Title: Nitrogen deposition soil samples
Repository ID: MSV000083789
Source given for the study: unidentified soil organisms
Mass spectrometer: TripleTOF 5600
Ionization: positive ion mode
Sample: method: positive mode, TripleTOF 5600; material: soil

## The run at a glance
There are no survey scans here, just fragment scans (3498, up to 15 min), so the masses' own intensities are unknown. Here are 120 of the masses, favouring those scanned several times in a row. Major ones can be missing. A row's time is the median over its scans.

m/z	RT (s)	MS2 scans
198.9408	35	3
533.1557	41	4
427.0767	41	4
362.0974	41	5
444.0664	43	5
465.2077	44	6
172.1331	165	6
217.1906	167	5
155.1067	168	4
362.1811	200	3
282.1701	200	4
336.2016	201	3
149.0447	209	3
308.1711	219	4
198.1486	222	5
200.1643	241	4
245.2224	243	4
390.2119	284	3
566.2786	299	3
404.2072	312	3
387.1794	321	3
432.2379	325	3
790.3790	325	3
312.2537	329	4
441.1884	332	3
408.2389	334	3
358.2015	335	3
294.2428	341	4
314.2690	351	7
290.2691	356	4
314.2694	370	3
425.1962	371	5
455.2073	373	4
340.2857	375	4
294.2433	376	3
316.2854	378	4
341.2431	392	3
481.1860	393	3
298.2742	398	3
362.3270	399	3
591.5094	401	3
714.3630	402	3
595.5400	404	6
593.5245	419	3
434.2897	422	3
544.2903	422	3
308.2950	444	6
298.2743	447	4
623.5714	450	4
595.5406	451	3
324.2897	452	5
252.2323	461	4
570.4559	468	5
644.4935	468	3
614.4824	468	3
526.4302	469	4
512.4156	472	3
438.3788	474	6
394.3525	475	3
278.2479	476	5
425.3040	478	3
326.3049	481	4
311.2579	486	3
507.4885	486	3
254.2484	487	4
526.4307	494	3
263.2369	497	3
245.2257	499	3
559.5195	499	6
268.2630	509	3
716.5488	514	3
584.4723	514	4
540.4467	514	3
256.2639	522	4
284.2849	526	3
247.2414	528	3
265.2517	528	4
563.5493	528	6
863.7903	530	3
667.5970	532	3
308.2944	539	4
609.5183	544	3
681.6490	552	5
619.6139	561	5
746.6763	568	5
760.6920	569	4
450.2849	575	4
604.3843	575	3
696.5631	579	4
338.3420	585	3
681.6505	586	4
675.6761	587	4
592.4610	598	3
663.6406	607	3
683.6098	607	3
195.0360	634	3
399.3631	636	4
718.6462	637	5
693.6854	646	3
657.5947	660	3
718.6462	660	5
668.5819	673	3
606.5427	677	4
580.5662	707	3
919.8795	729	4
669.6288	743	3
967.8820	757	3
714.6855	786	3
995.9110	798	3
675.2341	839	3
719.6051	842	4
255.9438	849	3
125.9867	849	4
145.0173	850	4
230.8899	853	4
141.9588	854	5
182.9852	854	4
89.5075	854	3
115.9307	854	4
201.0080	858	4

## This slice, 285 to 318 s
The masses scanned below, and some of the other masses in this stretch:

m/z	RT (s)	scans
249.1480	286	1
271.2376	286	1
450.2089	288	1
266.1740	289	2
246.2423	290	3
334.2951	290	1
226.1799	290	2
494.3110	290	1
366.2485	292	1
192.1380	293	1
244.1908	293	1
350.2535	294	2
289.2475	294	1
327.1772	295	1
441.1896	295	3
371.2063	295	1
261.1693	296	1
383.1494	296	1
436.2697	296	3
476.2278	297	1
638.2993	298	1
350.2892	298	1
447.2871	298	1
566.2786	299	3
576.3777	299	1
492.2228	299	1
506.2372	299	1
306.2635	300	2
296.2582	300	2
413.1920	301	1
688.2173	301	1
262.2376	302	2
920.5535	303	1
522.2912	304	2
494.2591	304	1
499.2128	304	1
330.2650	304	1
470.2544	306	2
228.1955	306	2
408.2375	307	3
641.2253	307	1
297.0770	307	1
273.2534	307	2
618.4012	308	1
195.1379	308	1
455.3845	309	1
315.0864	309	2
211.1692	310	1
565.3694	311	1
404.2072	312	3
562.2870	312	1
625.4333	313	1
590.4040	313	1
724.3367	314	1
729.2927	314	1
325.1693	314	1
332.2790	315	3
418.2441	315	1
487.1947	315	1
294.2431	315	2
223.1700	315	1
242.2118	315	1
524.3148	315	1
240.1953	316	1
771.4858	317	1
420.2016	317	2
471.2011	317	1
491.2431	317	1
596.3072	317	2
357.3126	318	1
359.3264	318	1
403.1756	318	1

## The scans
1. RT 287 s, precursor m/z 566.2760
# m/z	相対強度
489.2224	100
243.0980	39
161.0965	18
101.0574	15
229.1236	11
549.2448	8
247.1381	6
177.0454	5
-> Ion formula probably C25H44NO13+. This scan alone may not settle the call.

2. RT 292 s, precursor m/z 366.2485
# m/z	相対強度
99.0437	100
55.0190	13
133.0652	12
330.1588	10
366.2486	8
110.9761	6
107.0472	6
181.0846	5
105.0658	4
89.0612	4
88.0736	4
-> Assigned product ions: 133.0652 C9H9O+, 99.0437 C5H7O2+, 55.0190 C3H3O+. Tentatively C=CC(=O)OCCOCCOCCOCCOCCOCCCC (C17H32O7, [M+NH4]+). Likely class: Carboxylic acids and derivatives.
Candidates for C17H32O7 [M+NH4]+, with the chance of each:
  C=CC(=O)OCCOCCOCCOCCOCCOCCCC 0.61
  something else 0.39

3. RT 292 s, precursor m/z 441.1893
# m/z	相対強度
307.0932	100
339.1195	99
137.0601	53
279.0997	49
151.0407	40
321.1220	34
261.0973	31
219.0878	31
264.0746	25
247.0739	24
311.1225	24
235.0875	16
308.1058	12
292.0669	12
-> Ion formula C25H29O7+; adduct and structure open. This scan alone may not settle the call.

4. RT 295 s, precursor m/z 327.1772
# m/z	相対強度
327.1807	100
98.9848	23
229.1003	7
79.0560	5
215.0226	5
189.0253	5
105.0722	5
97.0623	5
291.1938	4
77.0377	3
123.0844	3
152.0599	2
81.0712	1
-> Ion formula probably C15H28NaO6+. Another ion of the same compound would help confirm this.

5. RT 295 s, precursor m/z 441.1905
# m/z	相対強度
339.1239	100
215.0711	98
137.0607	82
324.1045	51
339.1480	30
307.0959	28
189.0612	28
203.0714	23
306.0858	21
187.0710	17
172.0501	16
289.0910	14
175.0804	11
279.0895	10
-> Tentatively COc1cc(C2Oc3c(OC)cc(C=CC=O)cc3C2COC(=O)CC(C)C)ccc1O (C25H28O7, [M+H]+).
Candidates for C25H28O7 [M+H]+, with the chance of each:
  COc1cc(C2Oc3c(OC)cc(C=CC=O)cc3C2COC(=O)CC(C)C)ccc1O 0.56
  something else 0.44

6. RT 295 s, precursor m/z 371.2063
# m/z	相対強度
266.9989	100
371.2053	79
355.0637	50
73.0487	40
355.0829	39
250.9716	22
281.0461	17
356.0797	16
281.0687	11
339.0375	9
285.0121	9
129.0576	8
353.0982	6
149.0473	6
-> Comes out with scan 2, and the two masses fit one molecule, C17H32O7, as [M+NH4]+ there and [M+Na]+ here. Without that clue: Reads as siloxane background ion. This scan alone may not settle the call.

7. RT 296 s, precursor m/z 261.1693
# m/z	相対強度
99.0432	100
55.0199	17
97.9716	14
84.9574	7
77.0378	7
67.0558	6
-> Tentatively 2-[2-(2-butoxyethoxy)ethoxy]ethyl prop-2-enoate, C=CC(=O)OCCOCCOCCOCCCC (C13H24O5, [M+H]+). Likely class: Carboxylic acids and derivatives.
Candidates for C13H24O5 [M+H]+, with the chance of each:
  2-[2-(2-butoxyethoxy)ethoxy]ethyl prop-2-enoate, C=CC(=O)OCCOCCOCCOCCCC 0.63
  something else 0.37

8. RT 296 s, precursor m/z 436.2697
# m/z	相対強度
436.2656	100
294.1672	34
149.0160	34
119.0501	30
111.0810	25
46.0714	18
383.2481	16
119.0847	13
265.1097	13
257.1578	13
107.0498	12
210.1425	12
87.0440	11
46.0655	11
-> Small ions: 87.0440 C4H7O2+, 46.0655 C2H8N+. Formula: undetermined. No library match.

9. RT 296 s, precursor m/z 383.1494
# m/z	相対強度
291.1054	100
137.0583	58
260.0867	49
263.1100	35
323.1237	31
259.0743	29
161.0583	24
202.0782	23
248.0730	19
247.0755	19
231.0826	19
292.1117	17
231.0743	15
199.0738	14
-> Ion formula C22H23O6+; adduct and structure open. This scan alone may not settle the call. Some main peaks are unassigned, so the spectrum may be mixed.

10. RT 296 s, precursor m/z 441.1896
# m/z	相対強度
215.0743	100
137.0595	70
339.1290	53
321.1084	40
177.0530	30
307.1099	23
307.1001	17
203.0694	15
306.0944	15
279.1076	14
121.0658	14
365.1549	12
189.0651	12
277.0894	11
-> Ion formula C25H29O7+; adduct and structure open. This scan alone may not settle the call. Some main peaks are unassigned, so the spectrum may be mixed.

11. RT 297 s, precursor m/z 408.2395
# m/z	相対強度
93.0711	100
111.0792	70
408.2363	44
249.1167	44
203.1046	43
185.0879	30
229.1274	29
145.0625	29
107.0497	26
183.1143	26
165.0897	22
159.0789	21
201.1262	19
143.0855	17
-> Ion formula probably C22H34NO6+.

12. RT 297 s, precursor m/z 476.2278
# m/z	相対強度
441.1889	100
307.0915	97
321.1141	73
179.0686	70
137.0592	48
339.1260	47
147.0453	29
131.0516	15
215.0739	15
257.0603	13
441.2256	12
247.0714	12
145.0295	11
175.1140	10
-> Precursor loses H2O + NH3 to 441.1889. Formula: undetermined. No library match.

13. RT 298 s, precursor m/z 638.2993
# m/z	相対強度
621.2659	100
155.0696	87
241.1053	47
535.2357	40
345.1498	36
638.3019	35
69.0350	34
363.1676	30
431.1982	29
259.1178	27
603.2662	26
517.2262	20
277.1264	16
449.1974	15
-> Precursor loses H2O + NH3 to 603.2662. Ion formula C28H48NO15+; adduct and structure open. Likely class: Carboxylic acids and derivatives. This scan alone may not settle the call.

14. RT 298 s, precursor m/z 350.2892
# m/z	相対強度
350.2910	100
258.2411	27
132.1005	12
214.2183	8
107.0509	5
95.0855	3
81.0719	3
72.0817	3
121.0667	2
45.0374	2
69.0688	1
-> Fragments: 258.2411 C15H32NO2+, 214.2183 C13H28NO+, 132.1005 C6H14NO2+. Ion formula probably C18H40NO5+.
Candidates for C18H40NO5 [M]+, with the chance of each:
  CCCCCCCCCC[N+](CCO)(CC(O)CO)CC(O)CO (in silico) 0.15
  something else 0.85

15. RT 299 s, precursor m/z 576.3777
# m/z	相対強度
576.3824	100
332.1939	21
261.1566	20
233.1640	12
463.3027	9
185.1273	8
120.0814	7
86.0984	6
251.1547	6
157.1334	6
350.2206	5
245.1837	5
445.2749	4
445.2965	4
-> Assigned product ions: 332.1939 C13H26N5O5+, 261.1566 C10H21N4O4+, 233.1640 C14H21N2O+. Ion formula probably C30H50N5O6+.

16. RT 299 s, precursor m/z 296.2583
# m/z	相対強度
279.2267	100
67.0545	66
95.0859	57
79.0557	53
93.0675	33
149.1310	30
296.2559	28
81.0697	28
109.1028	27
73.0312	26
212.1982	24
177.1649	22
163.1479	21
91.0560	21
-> Ion formula probably C18H34NO2+.

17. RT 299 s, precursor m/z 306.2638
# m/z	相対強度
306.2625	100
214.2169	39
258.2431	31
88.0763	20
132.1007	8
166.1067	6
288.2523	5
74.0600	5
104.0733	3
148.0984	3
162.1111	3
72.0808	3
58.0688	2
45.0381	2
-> Precursor loses H2O to 288.2523. Ion formula probably C16H36NO4+.
Candidates for C16H35NO4 [M+H]+, with the chance of each:
  3-[decyl(2,3-dihydroxypropyl)amino]propane-1,2-diol, CCCCCCCCCCN(CC(O)CO)CC(O)CO 0.09
  CCCCCCCCCC[N+]([O-])(CCO)CCOCCO (in silico) 0.06
  something else 0.85

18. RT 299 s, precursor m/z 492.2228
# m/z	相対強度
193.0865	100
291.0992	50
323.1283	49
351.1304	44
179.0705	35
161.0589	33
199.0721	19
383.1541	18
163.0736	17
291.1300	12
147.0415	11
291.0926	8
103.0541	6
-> Ion formula C25H34NO9+; adduct and structure open. This scan alone may not settle the call.

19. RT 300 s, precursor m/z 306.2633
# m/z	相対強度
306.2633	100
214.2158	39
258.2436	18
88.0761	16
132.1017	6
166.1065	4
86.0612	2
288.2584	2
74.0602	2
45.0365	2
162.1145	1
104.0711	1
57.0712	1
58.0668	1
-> Ion formula probably C16H36NO4+.
Candidates for C16H35NO4 [M+H]+, with the chance of each:
  3-[decyl(2,3-dihydroxypropyl)amino]propane-1,2-diol, CCCCCCCCCCN(CC(O)CO)CC(O)CO 0.09
  CCCCCCCCCC[N+]([O-])(CCO)CCOCCO (in silico) 0.06
  something else 0.85

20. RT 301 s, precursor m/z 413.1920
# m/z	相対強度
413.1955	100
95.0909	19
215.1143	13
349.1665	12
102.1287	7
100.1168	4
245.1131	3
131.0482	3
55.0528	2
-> Ion formula probably C22H30NaO6+. Another ion of the same compound would help confirm this.

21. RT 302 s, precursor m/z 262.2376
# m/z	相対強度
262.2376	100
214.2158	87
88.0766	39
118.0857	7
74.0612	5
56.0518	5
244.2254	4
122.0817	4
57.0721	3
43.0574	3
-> Likely formula C14H31NO3 ([M+H]+, ion C14H32NO3+).
Candidates for C14H31NO3 [M+H]+, with the chance of each:
  N,N-bis(2-hydroxyethyl)decan-1-amine oxide, CCCCCCCCCC[N+]([O-])(CCO)CCO 0.35
  something else 0.65

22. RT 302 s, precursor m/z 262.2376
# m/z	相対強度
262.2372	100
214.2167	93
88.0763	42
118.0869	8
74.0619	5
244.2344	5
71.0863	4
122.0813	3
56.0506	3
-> Peaks explained: 214.2167 C13H28NO+, 118.0869 C5H12NO2+, 88.0763 C4H10NO+. [M+H]+ of C14H31NO3; a weak lead is N,N-bis(2-hydroxyethyl)decan-1-amine oxide, CCCCCCCCCC[N+]([O-])(CCO)CCO or something close to it.

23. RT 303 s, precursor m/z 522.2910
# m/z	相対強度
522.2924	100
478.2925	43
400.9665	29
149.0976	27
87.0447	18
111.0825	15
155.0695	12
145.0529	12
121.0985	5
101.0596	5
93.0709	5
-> Small ions: 93.0709 C7H9+, 87.0447 C4H7O2+. Formula: undetermined. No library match.

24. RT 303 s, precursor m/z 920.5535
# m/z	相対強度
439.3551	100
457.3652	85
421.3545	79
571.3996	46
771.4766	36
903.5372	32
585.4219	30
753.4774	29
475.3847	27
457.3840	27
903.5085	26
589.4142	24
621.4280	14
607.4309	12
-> Ion formula probably C46H82NO17+. Likely class: Steroids and steroid derivatives.

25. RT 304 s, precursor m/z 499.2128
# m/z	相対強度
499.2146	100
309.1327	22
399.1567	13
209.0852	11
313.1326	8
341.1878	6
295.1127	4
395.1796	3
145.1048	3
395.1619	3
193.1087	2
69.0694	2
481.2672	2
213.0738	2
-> Ion formula C22H36NaO11+; adduct and structure open. Another ion of the same compound would help confirm this.

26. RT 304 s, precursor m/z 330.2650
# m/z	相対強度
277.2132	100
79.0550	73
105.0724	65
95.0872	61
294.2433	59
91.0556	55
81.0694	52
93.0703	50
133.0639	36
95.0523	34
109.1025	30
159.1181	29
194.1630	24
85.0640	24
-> Precursor loses 2 H2O to 294.2433. Assigned product ions: 95.0872 C7H11+, 79.0550 C6H7+. Ion formula probably C18H36NO4+.

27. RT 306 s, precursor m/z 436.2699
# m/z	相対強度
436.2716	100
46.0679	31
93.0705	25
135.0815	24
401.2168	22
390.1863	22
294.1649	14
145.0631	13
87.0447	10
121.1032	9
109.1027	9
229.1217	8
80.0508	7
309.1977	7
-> Small ions: 109.1027 C8H13+, 93.0705 C7H9+, 87.0447 C4H7O2+, 80.0508 C5H6N+. Formula: undetermined. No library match.

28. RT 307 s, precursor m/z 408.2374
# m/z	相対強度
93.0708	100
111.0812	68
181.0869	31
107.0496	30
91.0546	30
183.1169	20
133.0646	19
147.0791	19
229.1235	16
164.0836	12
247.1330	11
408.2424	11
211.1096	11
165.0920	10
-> Likely formula C22H30O6 ([M+NH4]+, ion C22H34NO6+).

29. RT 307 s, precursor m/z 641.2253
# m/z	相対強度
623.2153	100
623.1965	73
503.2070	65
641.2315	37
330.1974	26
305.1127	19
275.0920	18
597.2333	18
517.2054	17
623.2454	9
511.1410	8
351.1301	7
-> Precursor loses H2O to 623.2153, CO2 to 597.2333. Formula: undetermined. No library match.

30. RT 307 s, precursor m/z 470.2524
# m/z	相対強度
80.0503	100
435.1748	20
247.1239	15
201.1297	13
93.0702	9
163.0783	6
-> Small ions: 93.0702 C7H9+, 80.0503 C5H6N+. Formula: undetermined. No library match.

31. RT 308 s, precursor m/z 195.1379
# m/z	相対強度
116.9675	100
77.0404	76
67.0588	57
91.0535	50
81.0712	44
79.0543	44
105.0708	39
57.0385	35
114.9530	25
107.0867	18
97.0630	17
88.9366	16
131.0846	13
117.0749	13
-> Likely formula C12H18O2 ([M+H]+, ion C12H19O2+). Some main peaks are unassigned, so the spectrum may be mixed.

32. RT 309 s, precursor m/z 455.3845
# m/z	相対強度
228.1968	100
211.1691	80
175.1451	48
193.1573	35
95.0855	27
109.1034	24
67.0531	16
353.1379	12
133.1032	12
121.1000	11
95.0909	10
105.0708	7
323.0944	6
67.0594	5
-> The ion at 228.1968 would be the monomer if this is a proton-bound dimer. Small ions: 105.0708 C8H9+. Candidate ion formulas, none certain: C26H51N2O4+ 0.81. If right, neutral C26H50N2O4, [M+H]+. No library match.

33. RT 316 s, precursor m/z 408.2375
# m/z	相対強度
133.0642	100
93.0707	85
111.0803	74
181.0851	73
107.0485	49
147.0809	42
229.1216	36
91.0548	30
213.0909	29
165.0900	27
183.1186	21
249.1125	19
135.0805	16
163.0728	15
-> Likely formula C22H30O6 ([M+NH4]+, ion C22H34NO6+).

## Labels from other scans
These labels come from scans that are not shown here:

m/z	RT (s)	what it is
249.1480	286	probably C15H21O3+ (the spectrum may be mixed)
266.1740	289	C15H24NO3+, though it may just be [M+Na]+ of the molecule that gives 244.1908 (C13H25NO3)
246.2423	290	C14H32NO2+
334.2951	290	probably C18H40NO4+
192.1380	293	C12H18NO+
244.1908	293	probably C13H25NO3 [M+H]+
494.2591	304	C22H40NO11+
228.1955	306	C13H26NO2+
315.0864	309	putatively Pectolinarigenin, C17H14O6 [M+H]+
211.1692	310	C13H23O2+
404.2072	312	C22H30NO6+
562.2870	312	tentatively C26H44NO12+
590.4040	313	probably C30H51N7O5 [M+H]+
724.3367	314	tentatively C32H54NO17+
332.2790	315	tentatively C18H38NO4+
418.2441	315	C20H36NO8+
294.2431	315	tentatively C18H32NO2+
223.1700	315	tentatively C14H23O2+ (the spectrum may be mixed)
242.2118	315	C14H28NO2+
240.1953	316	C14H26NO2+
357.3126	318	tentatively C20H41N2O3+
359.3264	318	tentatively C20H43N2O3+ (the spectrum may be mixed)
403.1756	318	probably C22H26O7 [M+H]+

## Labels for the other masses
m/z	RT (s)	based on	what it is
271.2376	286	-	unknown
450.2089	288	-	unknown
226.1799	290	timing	probably [M+H-H2O]+ of the molecule that gives 244.1908 (C13H25NO3)
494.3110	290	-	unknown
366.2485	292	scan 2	tentatively C=CC(=O)OCCOCCOCCOCCOCCOCCCC, C17H32O7 [M+NH4]+, usually a lab contaminant
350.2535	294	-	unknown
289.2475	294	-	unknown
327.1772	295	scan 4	tentatively C15H28NaO6+
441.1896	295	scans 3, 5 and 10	tentatively COc1cc(C2Oc3c(OC)cc(C=CC=O)cc3C2COC(=O)CC(C)C)ccc1O, C25H28O7 [M+H]+
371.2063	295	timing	probably [M+Na]+ of the molecule that gives 366.2485 (tentatively C=CC(=O)OCCOCCOCCOCCOCCOCCCC), usually a lab contaminant
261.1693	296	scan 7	tentatively 2-[2-(2-butoxyethoxy)ethoxy]ethyl prop-2-enoate, C13H24O5 [M+H]+, usually a lab contaminant
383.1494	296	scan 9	probably C22H23O6+ (the spectrum may be mixed)
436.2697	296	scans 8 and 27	unknown
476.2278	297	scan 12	unknown
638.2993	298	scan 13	probably C28H48NO15+
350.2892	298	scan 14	tentatively C18H40NO5+
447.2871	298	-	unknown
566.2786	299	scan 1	tentatively C25H44NO13+
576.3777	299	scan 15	tentatively C30H50N5O6+
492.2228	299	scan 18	probably C25H34NO9+
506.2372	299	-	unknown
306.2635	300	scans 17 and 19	tentatively C16H36NO4+
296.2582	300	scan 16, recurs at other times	tentatively C18H34NO2+ (perhaps background, or a peak's tail)
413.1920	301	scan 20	tentatively C22H30NaO6+
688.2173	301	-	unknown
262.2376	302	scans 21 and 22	tentatively N,N-bis(2-hydroxyethyl)decan-1-amine oxide or an isomer, C14H31NO3 [M+H]+, usually a lab contaminant
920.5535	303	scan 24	tentatively C46H82NO17+
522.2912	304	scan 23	unknown
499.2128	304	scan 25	probably C22H36NaO11+
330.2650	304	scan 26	tentatively C18H36NO4+
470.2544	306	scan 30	unknown
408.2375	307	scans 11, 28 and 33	probably C22H30O6 [M+NH4]+
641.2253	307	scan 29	unknown
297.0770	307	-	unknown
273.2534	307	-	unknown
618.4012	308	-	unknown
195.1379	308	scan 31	probably C12H18O2 [M+H]+ (the spectrum may be mixed)
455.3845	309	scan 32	unknown
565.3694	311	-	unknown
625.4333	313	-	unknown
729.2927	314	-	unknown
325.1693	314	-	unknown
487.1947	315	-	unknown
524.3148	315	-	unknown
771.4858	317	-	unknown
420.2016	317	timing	probably [M+NH4]+ of the molecule that gives 403.1756 (C22H26O7)
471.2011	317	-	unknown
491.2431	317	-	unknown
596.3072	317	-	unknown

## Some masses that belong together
- At 292 s, 2 masses probably come from one molecule, tentatively C=CC(=O)OCCOCCOCCOCCOCCOCCCC (C17H32O7), usually a lab contaminant: 366.2485 [M+NH4]+ and 371.2063 [M+Na]+.
- At 293 s, 2 masses probably come from one molecule, C13H25NO3: 244.1908 [M+H]+ and 226.1799 [M+H-H2O]+.
- At 318 s, 2 masses probably come from one molecule, C22H26O7: 403.1756 [M+H]+ and 420.2016 [M+NH4]+.